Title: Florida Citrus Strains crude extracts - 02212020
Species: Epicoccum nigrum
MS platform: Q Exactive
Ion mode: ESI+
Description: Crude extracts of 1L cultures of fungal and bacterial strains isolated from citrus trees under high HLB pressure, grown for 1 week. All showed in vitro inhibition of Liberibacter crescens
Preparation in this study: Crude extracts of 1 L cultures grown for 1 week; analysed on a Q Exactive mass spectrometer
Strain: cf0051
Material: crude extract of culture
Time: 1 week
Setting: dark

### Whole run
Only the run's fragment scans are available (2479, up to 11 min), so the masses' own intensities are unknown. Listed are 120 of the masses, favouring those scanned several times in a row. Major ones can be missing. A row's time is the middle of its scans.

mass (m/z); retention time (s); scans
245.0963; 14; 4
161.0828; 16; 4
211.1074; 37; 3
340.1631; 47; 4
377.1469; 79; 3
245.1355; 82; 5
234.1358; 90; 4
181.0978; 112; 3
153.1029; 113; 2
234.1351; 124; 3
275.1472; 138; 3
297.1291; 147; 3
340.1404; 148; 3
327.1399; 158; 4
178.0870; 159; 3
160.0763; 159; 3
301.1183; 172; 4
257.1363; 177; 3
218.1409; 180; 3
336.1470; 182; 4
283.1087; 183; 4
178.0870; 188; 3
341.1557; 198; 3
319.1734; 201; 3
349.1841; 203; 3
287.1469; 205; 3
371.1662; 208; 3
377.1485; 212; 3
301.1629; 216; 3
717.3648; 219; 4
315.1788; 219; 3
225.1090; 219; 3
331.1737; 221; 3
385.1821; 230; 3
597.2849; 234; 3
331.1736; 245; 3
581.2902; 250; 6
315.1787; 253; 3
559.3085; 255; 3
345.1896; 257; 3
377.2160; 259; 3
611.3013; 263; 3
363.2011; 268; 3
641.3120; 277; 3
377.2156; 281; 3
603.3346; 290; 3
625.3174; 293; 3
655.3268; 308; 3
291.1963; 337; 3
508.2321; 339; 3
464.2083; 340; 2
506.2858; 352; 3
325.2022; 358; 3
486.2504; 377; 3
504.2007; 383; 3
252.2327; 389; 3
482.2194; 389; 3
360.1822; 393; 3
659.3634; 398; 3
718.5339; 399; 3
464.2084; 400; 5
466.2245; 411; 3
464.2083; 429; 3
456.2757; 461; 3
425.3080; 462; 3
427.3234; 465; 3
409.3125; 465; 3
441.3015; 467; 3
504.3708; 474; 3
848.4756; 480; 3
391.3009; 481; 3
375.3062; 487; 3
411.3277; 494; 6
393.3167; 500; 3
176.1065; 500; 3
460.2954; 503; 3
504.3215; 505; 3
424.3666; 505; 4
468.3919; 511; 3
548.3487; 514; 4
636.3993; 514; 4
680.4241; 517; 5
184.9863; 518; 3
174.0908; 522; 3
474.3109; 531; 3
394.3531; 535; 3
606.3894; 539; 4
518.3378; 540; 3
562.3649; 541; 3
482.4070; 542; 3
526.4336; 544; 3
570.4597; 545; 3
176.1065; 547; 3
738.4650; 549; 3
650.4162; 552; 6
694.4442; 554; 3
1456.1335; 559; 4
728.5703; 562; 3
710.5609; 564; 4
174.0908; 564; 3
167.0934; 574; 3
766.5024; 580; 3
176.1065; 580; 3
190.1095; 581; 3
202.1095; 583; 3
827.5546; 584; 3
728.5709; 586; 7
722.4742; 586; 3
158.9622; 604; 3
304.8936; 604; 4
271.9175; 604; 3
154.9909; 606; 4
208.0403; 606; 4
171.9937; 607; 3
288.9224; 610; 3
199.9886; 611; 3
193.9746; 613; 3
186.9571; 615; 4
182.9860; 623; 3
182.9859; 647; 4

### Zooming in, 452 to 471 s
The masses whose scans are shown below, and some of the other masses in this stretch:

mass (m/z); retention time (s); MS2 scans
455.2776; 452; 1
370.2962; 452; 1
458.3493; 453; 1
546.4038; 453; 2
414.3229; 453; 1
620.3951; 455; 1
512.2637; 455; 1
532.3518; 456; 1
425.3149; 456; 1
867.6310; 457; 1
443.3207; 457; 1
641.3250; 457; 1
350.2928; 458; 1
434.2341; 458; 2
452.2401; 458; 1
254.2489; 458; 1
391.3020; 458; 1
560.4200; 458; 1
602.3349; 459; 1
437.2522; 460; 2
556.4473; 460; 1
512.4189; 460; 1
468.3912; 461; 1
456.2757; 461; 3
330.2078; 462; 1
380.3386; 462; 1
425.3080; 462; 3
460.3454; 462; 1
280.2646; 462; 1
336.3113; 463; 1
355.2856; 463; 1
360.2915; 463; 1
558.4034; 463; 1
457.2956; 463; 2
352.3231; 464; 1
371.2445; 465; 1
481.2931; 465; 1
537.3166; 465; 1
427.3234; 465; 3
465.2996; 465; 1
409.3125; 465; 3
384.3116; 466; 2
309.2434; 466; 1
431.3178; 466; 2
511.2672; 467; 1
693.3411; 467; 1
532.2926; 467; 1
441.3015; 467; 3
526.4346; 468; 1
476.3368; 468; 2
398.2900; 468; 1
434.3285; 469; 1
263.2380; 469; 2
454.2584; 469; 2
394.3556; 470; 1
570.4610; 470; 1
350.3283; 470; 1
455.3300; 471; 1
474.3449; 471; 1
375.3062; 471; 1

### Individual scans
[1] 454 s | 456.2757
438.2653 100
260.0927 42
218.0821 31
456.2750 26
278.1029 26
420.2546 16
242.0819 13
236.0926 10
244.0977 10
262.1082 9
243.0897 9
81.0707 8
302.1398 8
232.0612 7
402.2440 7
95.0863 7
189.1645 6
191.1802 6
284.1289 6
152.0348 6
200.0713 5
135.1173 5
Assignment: Ion formula probably C27H38NO5+. A better scan would help confirm this.
Assigned peaks: 81.0707: C6H9+; 95.0863: C7H11+; 135.1173: C10H15+; 152.0348: C7H6NO3+; 189.1645: C14H21+; 191.1802: C14H23+; 200.0713: C12H10NO2+; 218.0821: C12H12NO3+; 232.0612: C12H10NO4+; 236.0926: C12H14NO4+; 242.0819: C14H12NO3+; 244.0977: C14H14NO3+; 260.0927: C14H14NO4+ (loss of C13H24O); 262.1082: C14H16NO4+ (loss of C13H22O); 278.1029: C14H16NO5+ (loss of C13H22); 284.1289: C17H18NO3+ (loss of C10H20O2); 302.1398: C17H20NO4+ (loss of C10H18O); 402.2440: C27H32NO2+ (loss of 3 H2O); 420.2546: C27H34NO3+ (loss of 2 H2O); 438.2653: C27H36NO4+ (loss of H2O); 456.2750: C27H38NO5+ precursor

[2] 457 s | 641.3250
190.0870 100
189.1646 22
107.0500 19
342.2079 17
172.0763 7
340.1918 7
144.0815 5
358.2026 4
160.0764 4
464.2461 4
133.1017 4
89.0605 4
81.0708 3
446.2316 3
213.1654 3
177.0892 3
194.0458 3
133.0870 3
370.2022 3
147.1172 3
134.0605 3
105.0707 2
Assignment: Fragments with one fitting formula: 107.0500 C7H7O+. Candidate ion formulas, none certain: C38H45N2O7+ 0.49.

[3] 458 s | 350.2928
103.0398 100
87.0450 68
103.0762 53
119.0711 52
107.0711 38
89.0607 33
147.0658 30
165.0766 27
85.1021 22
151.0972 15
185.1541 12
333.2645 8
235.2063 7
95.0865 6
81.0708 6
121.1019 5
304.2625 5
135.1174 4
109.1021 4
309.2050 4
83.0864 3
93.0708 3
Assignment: Likely formula C18H36O5 ([M+NH4]+, ion C18H40NO5+).
Assigned peaks: 81.0708: C6H9+; 85.1021: C6H13+; 87.0450: C4H7O2+; 95.0865: C7H11+; 103.0398: C4H7O3+; 103.0762: C5H11O2+; 107.0711: C4H11O3+; 109.1021: C8H13+; 119.0711: C5H11O3+; 121.1019: C9H13+; 135.1174: C10H15+; 147.0658: C6H11O4+; 151.0972: C6H15O4+ (loss of C12H25NO); 165.0766: C6H13O5+ (loss of C12H27N); 185.1541: C11H21O2+; 235.2063: C16H27O+; 333.2645: C18H37O5+ (loss of NH3)

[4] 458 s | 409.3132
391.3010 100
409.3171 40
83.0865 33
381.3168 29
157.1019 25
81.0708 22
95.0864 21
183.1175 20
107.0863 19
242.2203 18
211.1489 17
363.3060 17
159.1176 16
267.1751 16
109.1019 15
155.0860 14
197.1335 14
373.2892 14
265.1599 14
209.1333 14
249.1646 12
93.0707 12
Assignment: Ion formula probably C28H41O2+. A better scan would help confirm this.
Assigned peaks: 81.0708: C6H9+; 83.0865: C6H11+; 93.0707: C7H9+; 95.0864: C7H11+; 107.0863: C8H11+; 109.1019: C8H13+; 155.0860: C12H11+; 157.1019: C12H13+; 159.1176: C12H15+; 183.1175: C14H15+; 197.1335: C15H17+; 209.1333: C16H17+; 211.1489: C16H19+ (loss of C12H22O2); 249.1646: C19H21+ (loss of C9H20O2); 265.1599: C19H21O+ (loss of C9H20O); 267.1751: C19H23O+ (loss of C9H18O); 363.3060: C27H39+ (loss of CH2O2); 381.3168: C27H41O+ (loss of CO); 391.3010: C28H39O+ (loss of H2O); 409.3171: C28H41O2+ precursor

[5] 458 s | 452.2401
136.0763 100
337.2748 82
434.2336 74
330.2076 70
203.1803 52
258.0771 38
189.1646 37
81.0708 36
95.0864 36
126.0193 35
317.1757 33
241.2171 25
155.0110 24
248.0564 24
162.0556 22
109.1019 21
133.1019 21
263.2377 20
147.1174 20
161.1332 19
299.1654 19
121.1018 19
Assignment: Fragments with one fitting formula: 161.1332 C12H17+, 147.1174 C11H15+, 136.0763 C8H10NO+, 133.1019 C10H13+, 126.0193 C5H4NO3+, 121.1018 C9H13+, 109.1019 C8H13+, 95.0864 C7H11+, 81.0708 C6H9+. Commonly read as 136.0763 (tyrosine immonium), though other structures fit.

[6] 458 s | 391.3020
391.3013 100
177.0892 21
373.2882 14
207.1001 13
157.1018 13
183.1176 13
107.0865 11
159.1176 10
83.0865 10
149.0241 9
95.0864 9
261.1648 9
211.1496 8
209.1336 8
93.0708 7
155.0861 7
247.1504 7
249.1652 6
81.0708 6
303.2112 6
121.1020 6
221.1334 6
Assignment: Ion formula probably C28H39O+. This ion alone may not settle the call.
Assigned peaks: 81.0708: C6H9+; 83.0865: C6H11+; 93.0708: C7H9+; 95.0864: C7H11+; 107.0865: C8H11+; 121.1020: C9H13+; 155.0861: C12H11+; 157.1018: C12H13+; 159.1176: C12H15+; 183.1176: C14H15+; 209.1336: C16H17+ (loss of C12H22O); 211.1496: C16H19+ (loss of C12H20O); 221.1334: C17H17+ (loss of C11H22O); 247.1504: C19H19+ (loss of C9H20O); 249.1652: C19H21+ (loss of C9H18O); 261.1648: C20H21+ (loss of C8H18O); 303.2112: C23H27+ (loss of C5H12O); 391.3013: C28H39O+ precursor

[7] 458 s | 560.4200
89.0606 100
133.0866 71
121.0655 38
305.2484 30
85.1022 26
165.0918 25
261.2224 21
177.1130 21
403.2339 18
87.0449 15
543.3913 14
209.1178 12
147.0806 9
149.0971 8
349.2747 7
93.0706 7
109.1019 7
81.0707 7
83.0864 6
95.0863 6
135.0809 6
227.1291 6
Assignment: Likely formula C30H54O8 ([M+NH4]+, ion C30H58NO8+).
Assigned peaks: 81.0707: C6H9+; 83.0864: C6H11+; 85.1022: C6H13+; 87.0449: C4H7O2+; 93.0706: C7H9+; 95.0863: C7H11+; 109.1019: C8H13+; 121.0655: C8H9O+; 135.0809: C9H11O+; 147.0806: C10H11O+; 149.0971: C10H13O+; 165.0918: C10H13O2+; 209.1178: C12H17O3+; 227.1291: C12H19O4+; 261.2224: C18H29O+; 305.2484: C20H33O2+; 403.2339: C20H35O8+ (loss of C10H23N); 543.3913: C30H55O8+ (loss of NH3)

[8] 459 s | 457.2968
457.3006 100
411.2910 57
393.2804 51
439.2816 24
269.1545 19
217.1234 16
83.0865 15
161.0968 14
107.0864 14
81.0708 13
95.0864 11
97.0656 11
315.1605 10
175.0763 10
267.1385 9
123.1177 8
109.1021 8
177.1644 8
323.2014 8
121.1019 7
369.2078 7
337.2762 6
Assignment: Mass differences fit CH2O2 to 411.2910, CH2O2 + H2O to 393.2804. Fragments with one fitting formula: 123.1177 C9H15+, 121.1019 C9H13+, 109.1021 C8H13+, 107.0864 C8H11+, 97.0656 C6H9O+, 95.0864 C7H11+, 83.0865 C6H11+, 81.0708 C6H9+.

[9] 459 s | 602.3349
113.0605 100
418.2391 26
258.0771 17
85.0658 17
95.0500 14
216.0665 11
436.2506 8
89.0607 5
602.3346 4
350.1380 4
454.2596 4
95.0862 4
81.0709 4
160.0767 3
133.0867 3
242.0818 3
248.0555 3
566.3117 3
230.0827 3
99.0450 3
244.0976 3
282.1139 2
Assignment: Ion formula probably C33H48NO9+.
Assigned peaks: 85.0658: C5H9O+; 95.0500: C6H7O+; 113.0605: C6H9O2+; 216.0665: C12H10NO3+; 258.0771: C14H12NO4+; 436.2506: C27H34NO4+ (loss of C6H14O5); 602.3346: C33H48NO9+ precursor

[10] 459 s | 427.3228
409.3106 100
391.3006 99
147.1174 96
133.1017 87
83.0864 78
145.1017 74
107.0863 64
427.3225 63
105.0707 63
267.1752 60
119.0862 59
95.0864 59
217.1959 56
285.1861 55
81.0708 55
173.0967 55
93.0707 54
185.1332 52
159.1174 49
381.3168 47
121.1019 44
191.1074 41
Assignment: The ion is C28H43O3+.
Assigned peaks: 81.0708: C6H9+; 83.0864: C6H11+; 93.0707: C7H9+; 95.0864: C7H11+; 105.0707: C8H9+; 107.0863: C8H11+; 119.0862: C9H11+; 121.1019: C9H13+; 133.1017: C10H13+; 145.1017: C11H13+; 147.1174: C11H15+; 159.1174: C12H15+; 173.0967: C12H13O+; 185.1332: C14H17+; 191.1074: C12H15O2+; 217.1959: C16H25+; 267.1752: C19H23O+ (loss of C9H20O2); 285.1861: C19H25O2+ (loss of C9H18O); 381.3168: C27H41O+ (loss of CH2O2); 391.3006: C28H39O+ (loss of 2 H2O); 427.3225: C28H43O3+ precursor

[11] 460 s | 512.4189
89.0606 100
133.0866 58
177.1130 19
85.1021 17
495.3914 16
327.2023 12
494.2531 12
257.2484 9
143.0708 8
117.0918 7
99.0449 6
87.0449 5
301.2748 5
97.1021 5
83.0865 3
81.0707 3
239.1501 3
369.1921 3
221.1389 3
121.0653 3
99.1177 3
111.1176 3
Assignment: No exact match. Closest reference: Polidocanol, CCCCCCCCCCCCOCCOCCOCCOCCOCCOCCOCCOCCOCCO ([M+NH4]+ 600.4681), shifted by -88.0524 (-C4H8O2). So [M+NH4]+ of C26H54O8. The scaffold is a hypothesis.
Assigned peaks: 83.0865: C6H11+; 85.1021: C6H13+; 87.0449: C4H7O2+; 89.0606: C4H9O2+; 97.1021: C7H13+; 99.1177: C7H15+; 111.1176: C8H15+; 117.0918: C6H13O2+; 133.0866: C6H13O3+; 177.1130: C8H17O4+; 221.1389: C10H21O5+; 239.1501: C10H23O6+; 257.2484: C16H33O2+; 327.2023: C14H31O8+ (loss of C12H27N); 495.3914: C26H55O8+ (loss of NH3)

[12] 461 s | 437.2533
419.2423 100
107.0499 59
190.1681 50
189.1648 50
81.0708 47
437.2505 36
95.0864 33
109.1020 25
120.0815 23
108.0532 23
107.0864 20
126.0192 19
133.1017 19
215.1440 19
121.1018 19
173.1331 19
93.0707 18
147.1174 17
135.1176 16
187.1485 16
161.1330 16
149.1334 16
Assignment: Mass differences fit H2O to 419.2423. Fragments with one fitting formula: 173.1331 C13H17+, 161.1330 C12H17+, 149.1334 C11H17+, 147.1174 C11H15+, 135.1176 C10H15+, 133.1017 C10H13+, 126.0192 C5H4NO3+, 121.1018 C9H13+, 120.0815 C8H10N+, 109.1020 C8H13+, 107.0864 C8H11+, 107.0499 C7H7O+, 95.0864 C7H11+, 93.0707 C7H9+, 81.0708 C6H9+. Commonly read as 120.0815 (phenylalanine immonium), though other structures fit.

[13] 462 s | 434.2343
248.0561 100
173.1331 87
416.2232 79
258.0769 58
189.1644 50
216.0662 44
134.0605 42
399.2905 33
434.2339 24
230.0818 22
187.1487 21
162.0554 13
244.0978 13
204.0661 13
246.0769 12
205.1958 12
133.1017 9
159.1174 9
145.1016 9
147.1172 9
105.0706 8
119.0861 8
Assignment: Likely formula C27H31NO4 ([M+H]+, ion C27H32NO4+).
Assigned peaks: 105.0706: C8H9+; 119.0861: C9H11+; 133.1017: C10H13+; 134.0605: C8H8NO+; 145.1016: C11H13+; 147.1172: C11H15+; 159.1174: C12H15+; 162.0554: C9H8NO2+; 173.1331: C13H17+; 187.1487: C14H19+; 189.1644: C14H21+; 204.0661: C11H10NO3+; 205.1958: C15H25+; 216.0662: C12H10NO3+; 230.0818: C13H12NO3+; 244.0978: C14H14NO3+ (loss of C13H18O); 246.0769: C13H12NO4+ (loss of C14H20); 258.0769: C14H12NO4+ (loss of C13H20); 416.2232: C27H30NO3+ (loss of H2O); 434.2339: C27H32NO4+ precursor
Ranked candidates for C27H31NO4 [M+H]+: Ilicicolin H, CC=CC1C(C(=O)c2c(O)ncc(-c3ccc(O)cc3)c2O)C=C(C)C2CCC(C)CC21 (48%); none of these (52%)

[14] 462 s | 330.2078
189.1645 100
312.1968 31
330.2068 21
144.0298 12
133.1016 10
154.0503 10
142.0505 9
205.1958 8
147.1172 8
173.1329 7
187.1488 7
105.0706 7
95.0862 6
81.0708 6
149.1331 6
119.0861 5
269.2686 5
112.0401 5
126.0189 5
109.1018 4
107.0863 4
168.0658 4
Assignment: The ion is C20H28NO3+.
Assigned peaks: 81.0708: C6H9+; 95.0862: C7H11+; 105.0706: C8H9+; 107.0863: C8H11+; 109.1018: C8H13+; 112.0401: C5H6NO2+; 119.0861: C9H11+; 126.0189: C5H4NO3+; 133.1016: C10H13+ (loss of C10H15NO3); 142.0505: C6H8NO3+ (loss of C14H20); 147.1172: C11H15+ (loss of C9H13NO3); 149.1331: C11H17+ (loss of C9H11NO3); 154.0503: C7H8NO3+ (loss of C13H20); 173.1329: C13H17+ (loss of C7H11NO3); 187.1488: C14H19+ (loss of C6H9NO3); 189.1645: C14H21+ (loss of C6H7NO3); 205.1958: C15H25+ (loss of C5H3NO3); 312.1968: C20H26NO2+ (loss of H2O); 330.2068: C20H28NO3+ precursor

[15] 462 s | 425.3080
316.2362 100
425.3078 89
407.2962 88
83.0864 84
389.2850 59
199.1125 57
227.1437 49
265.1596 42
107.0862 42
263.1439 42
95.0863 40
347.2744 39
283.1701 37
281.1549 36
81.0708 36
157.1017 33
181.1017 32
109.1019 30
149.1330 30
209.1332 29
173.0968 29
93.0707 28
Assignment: The ion is C28H41O3+. A better scan would help confirm this.
Assigned peaks: 81.0708: C6H9+; 83.0864: C6H11+; 93.0707: C7H9+; 95.0863: C7H11+; 107.0862: C8H11+; 109.1019: C8H13+; 149.1330: C11H17+; 157.1017: C12H13+; 173.0968: C12H13O+; 181.1017: C14H13+; 199.1125: C14H15O+; 209.1332: C16H17+; 227.1437: C16H19O+ (loss of C12H22O2); 265.1596: C19H21O+ (loss of C9H20O2); 281.1549: C19H21O2+ (loss of C9H20O); 283.1701: C19H23O2+ (loss of C9H18O); 347.2744: C26H35+ (loss of C2H6O3); 389.2850: C28H37O+ (loss of 2 H2O); 407.2962: C28H39O2+ (loss of H2O); 425.3078: C28H41O3+ precursor

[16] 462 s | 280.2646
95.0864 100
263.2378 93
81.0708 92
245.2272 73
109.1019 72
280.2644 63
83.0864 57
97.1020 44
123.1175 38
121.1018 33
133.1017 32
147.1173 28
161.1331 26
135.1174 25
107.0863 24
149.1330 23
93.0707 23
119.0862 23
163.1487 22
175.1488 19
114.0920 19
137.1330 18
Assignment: The ion is C18H34NO+. Class: Fatty Acyls.
Assigned peaks: 81.0708: C6H9+ (loss of C12H25NO); 83.0864: C6H11+ (loss of C12H23NO); 93.0707: C7H9+ (loss of C11H25NO); 95.0864: C7H11+ (loss of C11H23NO); 97.1020: C7H13+ (loss of C11H21NO); 107.0863: C8H11+ (loss of C10H23NO); 109.1019: C8H13+ (loss of C10H21NO); 114.0920: C6H12NO+ (loss of C12H22); 119.0862: C9H11+; 121.1018: C9H13+ (loss of C9H21NO); 123.1175: C9H15+ (loss of C9H19NO); 133.1017: C10H13+; 135.1174: C10H15+ (loss of C8H19NO); 137.1330: C10H17+ (loss of C8H17NO); 147.1173: C11H15+; 149.1330: C11H17+ (loss of C7H17NO); 163.1487: C12H19+ (loss of C6H15NO); 245.2272: C18H29+ (loss of H2O + NH3); 263.2378: C18H31O+ (loss of NH3); 280.2644: C18H34NO+ precursor

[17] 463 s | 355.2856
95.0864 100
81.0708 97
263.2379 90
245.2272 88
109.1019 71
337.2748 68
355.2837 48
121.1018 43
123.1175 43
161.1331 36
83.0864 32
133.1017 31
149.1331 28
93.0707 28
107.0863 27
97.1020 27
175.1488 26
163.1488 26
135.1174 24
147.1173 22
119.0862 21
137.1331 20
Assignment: Likely formula C21H38O4 ([M+H]+, ion C21H39O4+).
Assigned peaks: 81.0708: C6H9+; 83.0864: C6H11+; 93.0707: C7H9+; 95.0864: C7H11+; 97.1020: C7H13+; 107.0863: C8H11+; 109.1019: C8H13+; 119.0862: C9H11+; 121.1018: C9H13+; 123.1175: C9H15+; 133.1017: C10H13+; 135.1174: C10H15+; 137.1331: C10H17+; 147.1173: C11H15+; 149.1331: C11H17+; 161.1331: C12H17+; 163.1488: C12H19+ (loss of C9H20O4); 175.1488: C13H19+; 245.2272: C18H29+; 263.2379: C18H31O+ (loss of C3H8O3); 337.2748: C21H37O3+ (loss of H2O); 355.2837: C21H39O4+ precursor

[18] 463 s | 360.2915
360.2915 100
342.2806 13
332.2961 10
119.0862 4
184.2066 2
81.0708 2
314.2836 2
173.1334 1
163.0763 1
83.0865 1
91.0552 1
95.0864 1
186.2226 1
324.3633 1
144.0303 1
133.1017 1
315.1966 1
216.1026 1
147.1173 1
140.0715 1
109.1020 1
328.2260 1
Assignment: The ion is C23H38NO2+.
Assigned peaks: 81.0708: C6H9+; 83.0865: C6H11+; 91.0552: C7H7+; 95.0864: C7H11+; 109.1020: C8H13+; 119.0862: C9H11+; 133.1017: C10H13+; 140.0715: C7H10NO2+; 147.1173: C11H15+; 163.0763: C10H11O2+ (loss of C13H27N); 173.1334: C13H17+ (loss of C10H21NO2); 184.2066: C12H26N+ (loss of C11H12O2); 186.2226: C12H28N+ (loss of C11H10O2); 332.2961: C22H38NO+ (loss of CO); 342.2806: C23H36NO+ (loss of H2O); 360.2915: C23H38NO2+ precursor

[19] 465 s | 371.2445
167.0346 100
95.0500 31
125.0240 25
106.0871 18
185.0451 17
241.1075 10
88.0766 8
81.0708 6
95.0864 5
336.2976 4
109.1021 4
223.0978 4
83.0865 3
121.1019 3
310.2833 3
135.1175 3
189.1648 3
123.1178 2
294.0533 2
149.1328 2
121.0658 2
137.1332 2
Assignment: Ion formula probably C20H35O6+.
Assigned peaks: 81.0708: C6H9+; 95.0500: C6H7O+; 95.0864: C7H11+; 109.1021: C8H13+; 125.0240: C6H5O3+; 167.0346: C8H7O4+; 185.0451: C8H9O5+ (loss of C12H26O); 241.1075: C12H17O5+ (loss of C8H18O)

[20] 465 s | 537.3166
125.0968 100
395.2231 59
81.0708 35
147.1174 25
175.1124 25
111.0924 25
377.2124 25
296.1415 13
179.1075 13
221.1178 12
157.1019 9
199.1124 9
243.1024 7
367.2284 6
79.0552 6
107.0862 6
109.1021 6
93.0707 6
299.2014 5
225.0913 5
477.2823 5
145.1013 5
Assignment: Fragments with one fitting formula: 157.1019 C12H13+, 147.1174 C11H15+, 125.0968 C8H13O+, 111.0924 C6H11N2+, 109.1021 C8H13+, 107.0862 C8H11+, 93.0707 C7H9+, 81.0708 C6H9+, 79.0552 C6H7+.

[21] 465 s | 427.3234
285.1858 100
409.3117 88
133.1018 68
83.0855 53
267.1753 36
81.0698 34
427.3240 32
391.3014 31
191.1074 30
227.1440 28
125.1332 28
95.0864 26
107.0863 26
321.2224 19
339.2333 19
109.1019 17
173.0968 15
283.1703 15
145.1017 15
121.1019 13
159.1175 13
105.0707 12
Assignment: The ion is C28H43O3+.
Assigned peaks: 81.0698: C6H9+; 83.0855: C6H11+; 95.0864: C7H11+; 105.0707: C8H9+; 107.0863: C8H11+; 109.1019: C8H13+; 121.1019: C9H13+; 125.1332: C9H17+; 133.1018: C10H13+; 145.1017: C11H13+; 159.1175: C12H15+; 173.0968: C12H13O+; 191.1074: C12H15O2+; 227.1440: C16H19O+; 267.1753: C19H23O+ (loss of C9H20O2); 283.1703: C19H23O2+ (loss of C9H20O); 285.1858: C19H25O2+ (loss of C9H18O); 339.2333: C23H31O2+ (loss of C5H12O); 391.3014: C28H39O+ (loss of 2 H2O); 409.3117: C28H41O2+ (loss of H2O); 427.3240: C28H43O3+ precursor

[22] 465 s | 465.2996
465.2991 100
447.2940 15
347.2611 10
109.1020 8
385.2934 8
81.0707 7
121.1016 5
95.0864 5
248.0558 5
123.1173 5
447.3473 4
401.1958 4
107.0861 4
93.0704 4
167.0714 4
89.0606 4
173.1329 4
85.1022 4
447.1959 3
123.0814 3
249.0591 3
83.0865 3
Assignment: Fragments with one fitting formula: 173.1329 C13H17+, 167.0714 C9H11O3+, 123.1173 C9H15+, 123.0814 C8H11O+, 121.1016 C9H13+, 109.1020 C8H13+, 107.0861 C8H11+, 95.0864 C7H11+, 93.0704 C7H9+, 89.0606 C4H9O2+, 85.1022 C6H13+, 83.0865 C6H11+, 81.0707 C6H9+. Commonly read as 89.0606 (polyethylene glycol unit), though other structures fit.

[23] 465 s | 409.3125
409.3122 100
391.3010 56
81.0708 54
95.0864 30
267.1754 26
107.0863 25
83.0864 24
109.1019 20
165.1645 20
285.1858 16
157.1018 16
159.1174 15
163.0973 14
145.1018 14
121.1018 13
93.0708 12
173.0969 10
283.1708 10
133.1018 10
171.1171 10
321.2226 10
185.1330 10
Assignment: The ion is C28H41O2+. Class: Steroids and steroid derivatives.
Assigned peaks: 81.0708: C6H9+; 83.0864: C6H11+; 93.0708: C7H9+; 95.0864: C7H11+; 107.0863: C8H11+; 109.1019: C8H13+; 121.1018: C9H13+; 133.1018: C10H13+; 145.1018: C11H13+; 157.1018: C12H13+; 159.1174: C12H15+; 165.1645: C12H21+; 171.1171: C13H15+; 173.0969: C12H13O+; 185.1330: C14H17+; 267.1754: C19H23O+ (loss of C9H18O); 283.1708: C19H23O2+ (loss of C9H18); 285.1858: C19H25O2+ (loss of C9H16); 321.2226: C23H29O+ (loss of C5H12O); 391.3010: C28H39O+ (loss of H2O); 409.3122: C28H41O2+ precursor

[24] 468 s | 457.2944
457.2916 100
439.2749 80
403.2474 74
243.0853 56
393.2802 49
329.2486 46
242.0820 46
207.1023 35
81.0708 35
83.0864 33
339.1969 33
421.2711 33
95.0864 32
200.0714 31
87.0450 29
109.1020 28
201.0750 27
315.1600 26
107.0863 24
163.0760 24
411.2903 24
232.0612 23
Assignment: Mass differences fit CH2O2 to 411.2903. Fragments with one fitting formula: 109.1020 C8H13+, 107.0863 C8H11+, 95.0864 C7H11+, 87.0450 C4H7O2+, 83.0864 C6H11+, 81.0708 C6H9+.

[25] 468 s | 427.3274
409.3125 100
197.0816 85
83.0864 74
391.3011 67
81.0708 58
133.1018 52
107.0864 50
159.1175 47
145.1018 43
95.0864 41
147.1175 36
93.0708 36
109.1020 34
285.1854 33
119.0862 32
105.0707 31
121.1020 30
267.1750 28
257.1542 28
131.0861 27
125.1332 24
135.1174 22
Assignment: Fragments with one fitting formula: 159.1175 C12H15+, 147.1175 C11H15+, 145.1018 C11H13+, 135.1174 C10H15+, 133.1018 C10H13+, 131.0861 C10H11+, 125.1332 C9H17+, 121.1020 C9H13+, 119.0862 C9H11+, 109.1020 C8H13+, 107.0864 C8H11+, 105.0707 C8H9+, 95.0864 C7H11+, 93.0708 C7H9+, 83.0864 C6H11+, 81.0708 C6H9+.

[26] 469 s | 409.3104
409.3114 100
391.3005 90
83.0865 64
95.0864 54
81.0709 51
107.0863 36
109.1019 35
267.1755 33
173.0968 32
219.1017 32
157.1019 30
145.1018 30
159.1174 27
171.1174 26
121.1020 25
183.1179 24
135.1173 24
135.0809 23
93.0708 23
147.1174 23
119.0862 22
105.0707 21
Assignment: The ion is C28H41O2+.
Assigned peaks: 81.0709: C6H9+; 83.0865: C6H11+; 93.0708: C7H9+; 95.0864: C7H11+; 105.0707: C8H9+; 107.0863: C8H11+; 109.1019: C8H13+; 119.0862: C9H11+; 121.1020: C9H13+; 135.0809: C9H11O+; 135.1173: C10H15+; 145.1018: C11H13+; 147.1174: C11H15+; 157.1019: C12H13+; 159.1174: C12H15+; 171.1174: C13H15+; 173.0968: C12H13O+; 183.1179: C14H15+; 267.1755: C19H23O+ (loss of C9H18O); 391.3005: C28H39O+ (loss of H2O); 409.3114: C28H41O2+ precursor

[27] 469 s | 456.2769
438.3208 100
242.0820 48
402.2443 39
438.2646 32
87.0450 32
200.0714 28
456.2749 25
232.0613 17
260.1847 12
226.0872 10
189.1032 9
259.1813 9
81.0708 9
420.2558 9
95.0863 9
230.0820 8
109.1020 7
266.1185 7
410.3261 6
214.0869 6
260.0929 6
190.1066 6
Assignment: Ion formula probably C27H38NO5+.
Assigned peaks: 81.0708: C6H9+; 87.0450: C4H7O2+; 95.0863: C7H11+; 109.1020: C8H13+; 200.0714: C12H10NO2+; 214.0869: C13H12NO2+; 226.0872: C14H12NO2+; 230.0820: C13H12NO3+; 232.0613: C12H10NO4+; 242.0820: C14H12NO3+; 260.0929: C14H14NO4+ (loss of C13H24O); 266.1185: C17H16NO2+ (loss of C10H22O3); 402.2443: C27H32NO2+ (loss of 3 H2O); 420.2558: C27H34NO3+ (loss of 2 H2O); 438.2646: C27H36NO4+ (loss of H2O); 456.2749: C27H38NO5+ precursor

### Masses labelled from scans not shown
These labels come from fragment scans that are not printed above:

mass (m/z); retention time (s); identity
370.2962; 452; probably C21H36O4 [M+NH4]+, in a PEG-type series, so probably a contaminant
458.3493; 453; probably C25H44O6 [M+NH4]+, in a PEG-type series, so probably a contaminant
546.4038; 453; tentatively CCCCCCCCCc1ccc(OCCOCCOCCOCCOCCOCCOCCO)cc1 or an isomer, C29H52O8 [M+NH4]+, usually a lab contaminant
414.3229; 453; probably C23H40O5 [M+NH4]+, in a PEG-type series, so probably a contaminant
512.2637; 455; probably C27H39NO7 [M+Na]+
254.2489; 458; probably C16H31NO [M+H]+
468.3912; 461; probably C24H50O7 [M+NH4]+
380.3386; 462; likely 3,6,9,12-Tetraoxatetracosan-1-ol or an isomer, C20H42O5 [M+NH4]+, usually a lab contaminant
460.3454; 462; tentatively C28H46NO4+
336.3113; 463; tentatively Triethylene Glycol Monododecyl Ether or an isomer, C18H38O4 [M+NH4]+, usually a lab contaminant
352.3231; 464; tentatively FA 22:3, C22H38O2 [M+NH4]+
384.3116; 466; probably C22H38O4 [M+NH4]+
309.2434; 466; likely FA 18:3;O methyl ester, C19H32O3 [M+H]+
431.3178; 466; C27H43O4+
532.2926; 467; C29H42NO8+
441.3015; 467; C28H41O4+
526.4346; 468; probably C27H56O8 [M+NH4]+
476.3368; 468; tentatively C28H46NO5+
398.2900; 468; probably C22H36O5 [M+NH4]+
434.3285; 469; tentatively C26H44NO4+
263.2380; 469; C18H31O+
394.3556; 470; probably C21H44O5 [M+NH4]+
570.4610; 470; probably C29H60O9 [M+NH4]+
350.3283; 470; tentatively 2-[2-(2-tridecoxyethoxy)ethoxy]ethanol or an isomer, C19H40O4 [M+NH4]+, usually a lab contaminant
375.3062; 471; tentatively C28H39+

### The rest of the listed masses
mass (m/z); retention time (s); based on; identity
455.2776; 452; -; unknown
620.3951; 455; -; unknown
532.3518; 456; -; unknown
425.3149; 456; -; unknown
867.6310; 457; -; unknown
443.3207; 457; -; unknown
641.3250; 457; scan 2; unknown
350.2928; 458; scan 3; probably C18H36O5 [M+NH4]+
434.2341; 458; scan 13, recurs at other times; probably C27H31NO4 [M+H]+ (perhaps background, or a peak's tail)
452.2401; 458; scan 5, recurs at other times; unknown (perhaps background, or a peak's tail)
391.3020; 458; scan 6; tentatively C28H39O+
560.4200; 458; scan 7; probably C30H54O8 [M+NH4]+
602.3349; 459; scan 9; tentatively C33H48NO9+
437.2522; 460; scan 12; unknown
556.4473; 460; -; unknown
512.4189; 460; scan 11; probably C26H54O8 [M+NH4]+
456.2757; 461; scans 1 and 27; tentatively C27H38NO5+
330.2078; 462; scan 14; C20H28NO3+
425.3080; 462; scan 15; probably C28H41O3+
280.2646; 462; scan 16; C18H34NO+
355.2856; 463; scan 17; probably C21H38O4 [M+H]+
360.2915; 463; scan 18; C23H38NO2+
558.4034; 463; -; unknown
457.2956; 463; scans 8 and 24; unknown
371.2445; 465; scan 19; tentatively C20H35O6+
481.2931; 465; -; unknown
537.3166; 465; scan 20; unknown
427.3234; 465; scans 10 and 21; C28H43O3+
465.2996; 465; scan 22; unknown
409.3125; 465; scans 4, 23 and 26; tentatively C28H41O2+
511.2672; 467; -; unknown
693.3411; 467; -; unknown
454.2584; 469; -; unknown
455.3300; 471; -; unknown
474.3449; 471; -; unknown